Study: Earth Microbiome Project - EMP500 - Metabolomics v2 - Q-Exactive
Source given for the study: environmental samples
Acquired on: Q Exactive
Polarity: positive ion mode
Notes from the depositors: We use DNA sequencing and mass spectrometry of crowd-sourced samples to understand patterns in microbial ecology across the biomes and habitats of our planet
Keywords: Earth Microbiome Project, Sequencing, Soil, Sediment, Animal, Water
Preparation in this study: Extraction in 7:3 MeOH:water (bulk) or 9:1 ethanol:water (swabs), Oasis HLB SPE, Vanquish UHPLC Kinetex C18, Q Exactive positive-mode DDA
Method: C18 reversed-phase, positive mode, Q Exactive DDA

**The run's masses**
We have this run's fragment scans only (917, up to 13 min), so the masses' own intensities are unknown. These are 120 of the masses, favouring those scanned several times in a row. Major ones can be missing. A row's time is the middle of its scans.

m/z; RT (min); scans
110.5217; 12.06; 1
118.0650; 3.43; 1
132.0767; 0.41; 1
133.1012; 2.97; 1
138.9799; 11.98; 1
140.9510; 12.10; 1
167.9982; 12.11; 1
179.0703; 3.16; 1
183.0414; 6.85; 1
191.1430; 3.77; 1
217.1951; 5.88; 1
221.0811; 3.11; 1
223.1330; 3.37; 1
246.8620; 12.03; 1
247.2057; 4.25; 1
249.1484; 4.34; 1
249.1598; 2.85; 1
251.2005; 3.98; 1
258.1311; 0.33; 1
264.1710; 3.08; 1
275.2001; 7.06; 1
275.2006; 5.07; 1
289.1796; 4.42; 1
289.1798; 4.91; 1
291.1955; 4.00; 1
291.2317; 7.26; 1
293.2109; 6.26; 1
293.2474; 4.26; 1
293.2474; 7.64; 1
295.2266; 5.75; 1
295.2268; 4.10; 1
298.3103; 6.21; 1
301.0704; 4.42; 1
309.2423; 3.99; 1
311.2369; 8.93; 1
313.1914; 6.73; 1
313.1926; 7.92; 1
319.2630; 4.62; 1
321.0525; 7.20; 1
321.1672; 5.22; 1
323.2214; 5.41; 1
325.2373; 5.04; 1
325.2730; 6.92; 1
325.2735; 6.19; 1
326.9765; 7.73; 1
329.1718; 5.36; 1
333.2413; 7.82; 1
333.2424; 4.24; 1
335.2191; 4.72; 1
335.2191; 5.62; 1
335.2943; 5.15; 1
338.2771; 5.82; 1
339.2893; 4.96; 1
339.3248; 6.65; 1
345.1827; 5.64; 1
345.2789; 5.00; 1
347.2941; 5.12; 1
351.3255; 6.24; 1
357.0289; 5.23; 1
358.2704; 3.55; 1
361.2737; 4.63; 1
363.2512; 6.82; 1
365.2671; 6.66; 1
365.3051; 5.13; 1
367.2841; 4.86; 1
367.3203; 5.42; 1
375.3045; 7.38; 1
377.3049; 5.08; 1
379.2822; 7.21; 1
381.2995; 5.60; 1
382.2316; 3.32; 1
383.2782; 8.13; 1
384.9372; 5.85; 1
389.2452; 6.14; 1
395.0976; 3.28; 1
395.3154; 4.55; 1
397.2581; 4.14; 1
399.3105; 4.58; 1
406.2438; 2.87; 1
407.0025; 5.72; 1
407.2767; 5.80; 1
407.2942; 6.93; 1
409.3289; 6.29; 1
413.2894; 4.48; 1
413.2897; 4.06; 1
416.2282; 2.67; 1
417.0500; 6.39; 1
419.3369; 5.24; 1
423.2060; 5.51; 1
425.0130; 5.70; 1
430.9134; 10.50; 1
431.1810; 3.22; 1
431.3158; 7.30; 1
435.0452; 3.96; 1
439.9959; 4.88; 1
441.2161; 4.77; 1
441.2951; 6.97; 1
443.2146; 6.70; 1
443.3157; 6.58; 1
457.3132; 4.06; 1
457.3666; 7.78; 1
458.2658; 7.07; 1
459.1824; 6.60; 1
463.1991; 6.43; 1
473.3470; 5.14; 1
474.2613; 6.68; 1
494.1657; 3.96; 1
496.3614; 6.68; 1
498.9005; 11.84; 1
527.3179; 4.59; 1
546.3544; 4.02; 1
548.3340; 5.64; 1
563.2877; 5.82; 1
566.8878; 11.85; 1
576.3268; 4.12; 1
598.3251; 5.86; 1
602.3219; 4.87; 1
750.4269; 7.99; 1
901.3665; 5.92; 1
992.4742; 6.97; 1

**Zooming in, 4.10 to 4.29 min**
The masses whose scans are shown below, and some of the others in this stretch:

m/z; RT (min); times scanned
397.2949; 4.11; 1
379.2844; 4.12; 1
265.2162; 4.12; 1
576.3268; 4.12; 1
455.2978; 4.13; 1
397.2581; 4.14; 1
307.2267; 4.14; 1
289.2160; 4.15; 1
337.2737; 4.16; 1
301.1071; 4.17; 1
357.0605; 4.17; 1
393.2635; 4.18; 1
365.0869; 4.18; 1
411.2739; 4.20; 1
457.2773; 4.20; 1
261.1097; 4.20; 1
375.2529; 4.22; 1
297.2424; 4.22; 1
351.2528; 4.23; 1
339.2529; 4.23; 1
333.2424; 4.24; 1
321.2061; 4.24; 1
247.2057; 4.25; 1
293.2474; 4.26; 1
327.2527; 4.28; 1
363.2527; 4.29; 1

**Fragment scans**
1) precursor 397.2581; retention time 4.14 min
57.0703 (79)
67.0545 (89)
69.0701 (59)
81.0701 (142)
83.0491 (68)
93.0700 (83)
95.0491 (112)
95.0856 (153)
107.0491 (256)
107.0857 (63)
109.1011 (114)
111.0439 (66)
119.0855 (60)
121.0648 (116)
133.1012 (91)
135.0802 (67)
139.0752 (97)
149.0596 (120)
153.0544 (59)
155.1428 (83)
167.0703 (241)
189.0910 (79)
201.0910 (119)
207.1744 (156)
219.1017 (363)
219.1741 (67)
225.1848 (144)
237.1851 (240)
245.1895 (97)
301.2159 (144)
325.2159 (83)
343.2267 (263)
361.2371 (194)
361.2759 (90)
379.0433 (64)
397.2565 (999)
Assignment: Losses from the precursor: 2 H2O to 361.2371, 3 H2O to 343.2267. Small ions: 167.0703 C9H11O3+, 121.0648 C8H9O+, 107.0491 C7H7O+, 95.0856 C7H11+, 81.0701 C6H9+. Candidate ion formulas, none certain: C22H37O6+, score 0.78.

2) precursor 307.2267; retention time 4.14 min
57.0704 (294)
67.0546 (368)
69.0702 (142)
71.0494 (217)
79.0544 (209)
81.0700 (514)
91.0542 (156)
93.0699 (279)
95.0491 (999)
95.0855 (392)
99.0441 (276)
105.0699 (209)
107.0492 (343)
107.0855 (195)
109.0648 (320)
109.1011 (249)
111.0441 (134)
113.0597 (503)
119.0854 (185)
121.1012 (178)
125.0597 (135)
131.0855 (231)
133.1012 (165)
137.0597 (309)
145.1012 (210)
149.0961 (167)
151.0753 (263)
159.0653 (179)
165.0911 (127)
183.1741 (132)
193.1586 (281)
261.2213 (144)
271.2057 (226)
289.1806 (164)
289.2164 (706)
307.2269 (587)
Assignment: Composition C19H31O3+; not identified further.

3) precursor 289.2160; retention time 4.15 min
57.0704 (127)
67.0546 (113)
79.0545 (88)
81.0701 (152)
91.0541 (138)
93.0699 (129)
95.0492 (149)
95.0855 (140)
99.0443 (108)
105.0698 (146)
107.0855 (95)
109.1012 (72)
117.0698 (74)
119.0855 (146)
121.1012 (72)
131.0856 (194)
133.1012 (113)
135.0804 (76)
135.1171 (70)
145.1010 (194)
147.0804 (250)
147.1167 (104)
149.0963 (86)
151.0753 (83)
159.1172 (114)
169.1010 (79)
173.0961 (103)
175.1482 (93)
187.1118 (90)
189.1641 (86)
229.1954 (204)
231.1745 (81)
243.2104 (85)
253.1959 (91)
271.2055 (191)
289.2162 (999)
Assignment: Composition C19H29O2+; not identified further.

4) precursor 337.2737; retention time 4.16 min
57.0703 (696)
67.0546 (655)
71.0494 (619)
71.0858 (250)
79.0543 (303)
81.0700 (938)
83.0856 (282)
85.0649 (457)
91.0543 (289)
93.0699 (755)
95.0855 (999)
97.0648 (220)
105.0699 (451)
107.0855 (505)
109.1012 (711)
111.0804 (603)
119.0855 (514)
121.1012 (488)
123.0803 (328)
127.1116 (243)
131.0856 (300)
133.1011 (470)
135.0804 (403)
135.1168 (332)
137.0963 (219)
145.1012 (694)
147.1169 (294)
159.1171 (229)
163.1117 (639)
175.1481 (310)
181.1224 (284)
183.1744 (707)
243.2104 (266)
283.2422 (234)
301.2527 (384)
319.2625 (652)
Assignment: Composition C21H37O3+; not identified further.

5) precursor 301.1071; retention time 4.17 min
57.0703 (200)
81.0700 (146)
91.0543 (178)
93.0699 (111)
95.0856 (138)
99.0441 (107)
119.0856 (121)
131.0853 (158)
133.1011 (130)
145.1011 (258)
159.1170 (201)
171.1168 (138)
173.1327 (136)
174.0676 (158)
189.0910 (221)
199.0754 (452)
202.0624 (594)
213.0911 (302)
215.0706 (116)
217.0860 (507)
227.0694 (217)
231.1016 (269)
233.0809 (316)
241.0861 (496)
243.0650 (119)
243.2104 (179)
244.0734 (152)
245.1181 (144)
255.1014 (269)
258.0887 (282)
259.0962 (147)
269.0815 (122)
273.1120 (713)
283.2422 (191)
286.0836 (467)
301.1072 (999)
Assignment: Composition C17H17O5+; not identified further.

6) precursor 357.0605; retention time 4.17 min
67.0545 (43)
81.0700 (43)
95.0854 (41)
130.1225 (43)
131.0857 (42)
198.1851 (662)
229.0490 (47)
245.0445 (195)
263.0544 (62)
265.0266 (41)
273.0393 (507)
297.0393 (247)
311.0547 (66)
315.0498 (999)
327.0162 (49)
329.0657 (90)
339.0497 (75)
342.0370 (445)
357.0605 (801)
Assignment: Losses from the precursor: C2H2O to 315.0498, C2H4O2 to 297.0393. C18H13O8+; most likely C18H12O8 as [M+H]+. No structure assigned.

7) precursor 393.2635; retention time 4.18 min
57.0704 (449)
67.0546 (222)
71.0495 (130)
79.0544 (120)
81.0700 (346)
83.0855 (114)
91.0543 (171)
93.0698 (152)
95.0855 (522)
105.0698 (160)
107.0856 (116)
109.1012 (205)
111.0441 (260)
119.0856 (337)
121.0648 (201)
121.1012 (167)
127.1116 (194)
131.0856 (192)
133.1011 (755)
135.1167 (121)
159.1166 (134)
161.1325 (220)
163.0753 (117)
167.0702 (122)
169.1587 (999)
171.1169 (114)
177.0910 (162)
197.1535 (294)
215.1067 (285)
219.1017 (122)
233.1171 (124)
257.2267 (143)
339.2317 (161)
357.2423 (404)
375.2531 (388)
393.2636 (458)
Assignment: Composition C23H37O5+; not identified further.

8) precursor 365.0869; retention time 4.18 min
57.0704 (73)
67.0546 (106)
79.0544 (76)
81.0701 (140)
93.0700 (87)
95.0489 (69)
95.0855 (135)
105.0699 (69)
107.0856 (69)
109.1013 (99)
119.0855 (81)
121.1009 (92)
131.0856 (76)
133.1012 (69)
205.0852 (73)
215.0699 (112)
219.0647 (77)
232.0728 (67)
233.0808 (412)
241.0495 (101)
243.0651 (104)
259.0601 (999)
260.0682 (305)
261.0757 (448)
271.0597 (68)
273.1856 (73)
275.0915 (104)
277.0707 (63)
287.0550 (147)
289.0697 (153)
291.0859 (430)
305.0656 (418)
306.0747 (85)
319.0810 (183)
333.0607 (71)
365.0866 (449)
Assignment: C17H17O9+; most likely C17H16O9 as [M+H]+. No structure assigned.
Chance of each structure for C17H16O9 [M+H]+:
  COC(=O)C1(O)C(=O)C=C(C)C12OC(=O)c1c(OC)cc(OC)c(O)c12 (in silico), p=7%
  COC(=O)C1(O)C(=O)C=C2c3c(O)c(OC)cc(OC)c3C(=O)OC21C (in silico), p=3%
  other, p=90%

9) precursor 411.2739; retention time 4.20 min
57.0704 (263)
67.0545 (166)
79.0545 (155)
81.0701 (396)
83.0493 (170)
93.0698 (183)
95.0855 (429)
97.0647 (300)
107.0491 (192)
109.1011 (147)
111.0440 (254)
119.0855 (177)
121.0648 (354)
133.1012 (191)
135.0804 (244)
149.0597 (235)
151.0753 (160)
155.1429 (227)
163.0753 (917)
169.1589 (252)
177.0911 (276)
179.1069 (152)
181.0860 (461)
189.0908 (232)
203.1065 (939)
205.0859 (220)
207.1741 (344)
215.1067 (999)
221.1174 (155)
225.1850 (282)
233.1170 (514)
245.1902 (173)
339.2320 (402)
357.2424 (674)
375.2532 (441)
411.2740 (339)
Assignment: Losses from the precursor: 2 H2O to 375.2532, 3 H2O to 357.2424. C23H39O6+; most likely C23H38O6 as [M+H]+. No structure assigned.

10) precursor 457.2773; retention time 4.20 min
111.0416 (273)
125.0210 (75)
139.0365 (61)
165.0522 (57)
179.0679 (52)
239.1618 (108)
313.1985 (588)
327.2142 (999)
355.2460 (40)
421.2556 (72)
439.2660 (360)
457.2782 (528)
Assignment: Losses from the precursor: H2O to 439.2660. Candidate ion formulas, none certain: C22H42NaO8+, score 0.73. Top candidate: [M+Na]+ of C22H42O8.

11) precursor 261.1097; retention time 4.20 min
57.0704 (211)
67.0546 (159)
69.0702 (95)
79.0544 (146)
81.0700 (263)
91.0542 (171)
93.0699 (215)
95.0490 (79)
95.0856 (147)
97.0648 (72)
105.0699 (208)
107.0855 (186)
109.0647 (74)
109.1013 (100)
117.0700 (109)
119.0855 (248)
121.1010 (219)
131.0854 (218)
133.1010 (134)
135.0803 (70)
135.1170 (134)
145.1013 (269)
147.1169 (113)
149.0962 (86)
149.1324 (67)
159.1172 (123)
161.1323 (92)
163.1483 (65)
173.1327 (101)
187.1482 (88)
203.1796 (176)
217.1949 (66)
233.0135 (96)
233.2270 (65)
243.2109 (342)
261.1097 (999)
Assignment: C13H18NaO4+; most likely C13H18O4 as [M+Na]+. No structure assigned. A better scan would help confirm this.

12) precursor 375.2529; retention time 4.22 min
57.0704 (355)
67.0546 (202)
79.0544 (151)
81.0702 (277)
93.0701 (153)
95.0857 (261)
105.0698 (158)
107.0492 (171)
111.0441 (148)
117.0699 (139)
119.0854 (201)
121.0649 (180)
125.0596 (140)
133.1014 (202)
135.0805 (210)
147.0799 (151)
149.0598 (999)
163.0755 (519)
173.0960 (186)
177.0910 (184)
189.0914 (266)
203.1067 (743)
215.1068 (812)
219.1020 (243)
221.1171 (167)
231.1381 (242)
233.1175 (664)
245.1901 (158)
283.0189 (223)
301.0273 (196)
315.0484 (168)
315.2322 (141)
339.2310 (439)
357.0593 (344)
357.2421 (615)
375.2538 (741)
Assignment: Elutes with scan 9, and the two masses fit one molecule, C23H38O6, as [M+H]+ there and [M+H-2H2O]+ here. So this ion is probably C23H35O4+.

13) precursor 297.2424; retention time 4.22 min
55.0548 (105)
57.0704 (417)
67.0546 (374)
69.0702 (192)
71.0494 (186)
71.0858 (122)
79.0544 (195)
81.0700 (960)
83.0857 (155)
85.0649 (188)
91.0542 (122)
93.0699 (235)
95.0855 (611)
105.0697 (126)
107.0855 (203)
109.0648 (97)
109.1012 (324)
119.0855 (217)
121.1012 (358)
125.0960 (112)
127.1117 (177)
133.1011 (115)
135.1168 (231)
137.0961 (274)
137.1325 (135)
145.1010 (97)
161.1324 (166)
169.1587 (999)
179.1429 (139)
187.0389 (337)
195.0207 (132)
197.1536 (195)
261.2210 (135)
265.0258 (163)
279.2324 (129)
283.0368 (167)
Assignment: Composition C18H33O3+; not identified further.

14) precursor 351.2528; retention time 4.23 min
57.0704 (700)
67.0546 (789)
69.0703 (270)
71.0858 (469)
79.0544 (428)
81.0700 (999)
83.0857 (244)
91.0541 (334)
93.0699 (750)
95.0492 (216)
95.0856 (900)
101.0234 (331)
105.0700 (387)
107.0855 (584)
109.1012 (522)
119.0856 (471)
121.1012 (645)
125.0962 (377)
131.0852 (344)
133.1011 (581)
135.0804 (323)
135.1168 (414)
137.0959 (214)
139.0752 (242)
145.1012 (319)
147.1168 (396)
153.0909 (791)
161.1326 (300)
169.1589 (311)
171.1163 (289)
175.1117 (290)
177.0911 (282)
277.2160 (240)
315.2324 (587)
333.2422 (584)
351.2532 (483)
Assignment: Losses from the precursor: H2O to 333.2422, 2 H2O to 315.2324. Tentatively the lipid MG 18:3;O (C21H36O5, [M+H-H2O]+).

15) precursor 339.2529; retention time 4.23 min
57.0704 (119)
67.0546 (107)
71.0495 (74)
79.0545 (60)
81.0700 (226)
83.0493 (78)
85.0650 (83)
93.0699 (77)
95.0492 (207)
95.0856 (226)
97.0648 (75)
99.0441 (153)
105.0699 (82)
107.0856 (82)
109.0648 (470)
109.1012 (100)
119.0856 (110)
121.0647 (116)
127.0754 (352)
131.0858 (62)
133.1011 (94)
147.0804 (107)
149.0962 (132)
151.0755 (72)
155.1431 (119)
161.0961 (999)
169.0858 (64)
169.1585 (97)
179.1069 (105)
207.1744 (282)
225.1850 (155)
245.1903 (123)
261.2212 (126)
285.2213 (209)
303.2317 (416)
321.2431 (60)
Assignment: C20H35O4+; most likely C20H34O4 as [M+H]+. No structure assigned.
Chance of each structure for C20H34O4 [M+H]+:
  CCCCCCCC(=O)CCCC(=O)CCCC(=O)CCC(C)=O (in silico), p=10%
  other, p=90%

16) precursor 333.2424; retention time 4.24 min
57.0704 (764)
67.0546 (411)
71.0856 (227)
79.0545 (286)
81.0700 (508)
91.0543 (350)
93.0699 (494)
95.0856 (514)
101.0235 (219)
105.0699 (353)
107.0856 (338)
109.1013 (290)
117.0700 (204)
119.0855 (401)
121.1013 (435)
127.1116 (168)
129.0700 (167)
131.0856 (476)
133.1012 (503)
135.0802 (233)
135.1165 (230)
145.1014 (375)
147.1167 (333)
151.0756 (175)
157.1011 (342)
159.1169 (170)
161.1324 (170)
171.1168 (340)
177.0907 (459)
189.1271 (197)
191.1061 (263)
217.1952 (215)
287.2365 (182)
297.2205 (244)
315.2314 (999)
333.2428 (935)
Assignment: Composition C21H33O3+; not identified further.

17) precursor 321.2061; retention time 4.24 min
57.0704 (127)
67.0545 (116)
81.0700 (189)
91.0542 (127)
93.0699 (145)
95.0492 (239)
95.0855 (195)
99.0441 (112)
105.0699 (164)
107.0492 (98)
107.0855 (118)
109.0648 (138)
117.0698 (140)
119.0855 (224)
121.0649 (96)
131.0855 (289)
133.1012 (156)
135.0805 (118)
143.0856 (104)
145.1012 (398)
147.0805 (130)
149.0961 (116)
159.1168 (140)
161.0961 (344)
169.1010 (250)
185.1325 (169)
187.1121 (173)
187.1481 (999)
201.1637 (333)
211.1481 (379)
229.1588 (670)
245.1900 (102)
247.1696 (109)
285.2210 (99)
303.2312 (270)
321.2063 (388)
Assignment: C19H29O4+; most likely C19H28O4 as [M+H]+. No structure assigned.

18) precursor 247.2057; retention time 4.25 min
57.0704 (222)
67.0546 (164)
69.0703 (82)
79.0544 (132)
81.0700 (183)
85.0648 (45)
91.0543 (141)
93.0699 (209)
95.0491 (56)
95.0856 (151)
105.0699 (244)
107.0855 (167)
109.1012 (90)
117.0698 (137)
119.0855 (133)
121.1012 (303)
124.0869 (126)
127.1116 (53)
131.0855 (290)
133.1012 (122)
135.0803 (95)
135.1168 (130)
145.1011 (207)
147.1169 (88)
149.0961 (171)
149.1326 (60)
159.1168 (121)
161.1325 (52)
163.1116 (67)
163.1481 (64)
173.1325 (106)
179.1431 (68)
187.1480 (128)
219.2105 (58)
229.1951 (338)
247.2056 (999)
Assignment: Losses from the precursor: H2O to 229.1951, CO to 219.2105, C5H8 to 179.1431. Tentatively the lipid FA 17:3 (C17H28O2, [M+H-H2O]+).

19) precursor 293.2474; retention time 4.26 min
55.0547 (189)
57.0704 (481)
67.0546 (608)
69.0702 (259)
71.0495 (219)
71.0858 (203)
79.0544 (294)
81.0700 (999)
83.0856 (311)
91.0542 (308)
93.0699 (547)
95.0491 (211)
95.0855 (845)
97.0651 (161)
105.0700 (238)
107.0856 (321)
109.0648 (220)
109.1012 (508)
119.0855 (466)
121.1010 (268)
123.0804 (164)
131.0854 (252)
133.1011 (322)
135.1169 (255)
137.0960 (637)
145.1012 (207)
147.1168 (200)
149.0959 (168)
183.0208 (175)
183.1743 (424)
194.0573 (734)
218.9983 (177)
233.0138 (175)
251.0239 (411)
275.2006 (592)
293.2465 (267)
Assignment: Composition C19H33O2+; not identified further. Another ion of the same compound would help confirm this.

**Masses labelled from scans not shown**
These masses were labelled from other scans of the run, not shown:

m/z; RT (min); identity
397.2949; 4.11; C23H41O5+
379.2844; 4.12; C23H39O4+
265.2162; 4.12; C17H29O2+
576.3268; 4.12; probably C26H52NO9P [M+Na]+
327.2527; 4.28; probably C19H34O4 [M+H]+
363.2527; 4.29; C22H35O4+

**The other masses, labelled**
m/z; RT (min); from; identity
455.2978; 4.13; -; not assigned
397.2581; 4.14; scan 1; not assigned
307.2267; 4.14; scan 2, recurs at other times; C19H31O3+ (perhaps background, or a peak's tail)
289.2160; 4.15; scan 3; C19H29O2+
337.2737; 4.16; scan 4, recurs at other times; C21H37O3+ (perhaps background, or a peak's tail)
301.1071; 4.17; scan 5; C17H17O5+
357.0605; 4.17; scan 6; probably C18H12O8 [M+H]+
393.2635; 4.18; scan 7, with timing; probably [M+H-H2O]+ of the molecule that gives 411.2739 (C23H38O6)
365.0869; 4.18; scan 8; probably C17H16O9 [M+H]+
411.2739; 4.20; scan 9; probably C23H38O6 [M+H]+
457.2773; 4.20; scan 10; not assigned
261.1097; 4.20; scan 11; probably C13H18O4 [M+Na]+
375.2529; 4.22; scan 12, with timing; probably [M+H-2H2O]+ of the molecule that gives 411.2739 (C23H38O6)
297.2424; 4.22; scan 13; C18H33O3+
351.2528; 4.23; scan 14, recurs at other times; tentatively MG 18:3;O, C21H36O5 [M+H-H2O]+ (perhaps background, or a peak's tail)
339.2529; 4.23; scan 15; probably C20H34O4 [M+H]+
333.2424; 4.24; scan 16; C21H33O3+
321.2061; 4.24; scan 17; probably C19H28O4 [M+H]+
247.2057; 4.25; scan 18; tentatively FA 17:3, C17H28O2 [M+H-H2O]+
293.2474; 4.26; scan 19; probably C19H33O2+

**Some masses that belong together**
- At 4.20 min, 3 masses probably come from one molecule, C23H38O6: 411.2739 [M+H]+, 393.2635 [M+H-H2O]+ and 375.2529 [M+H-2H2O]+.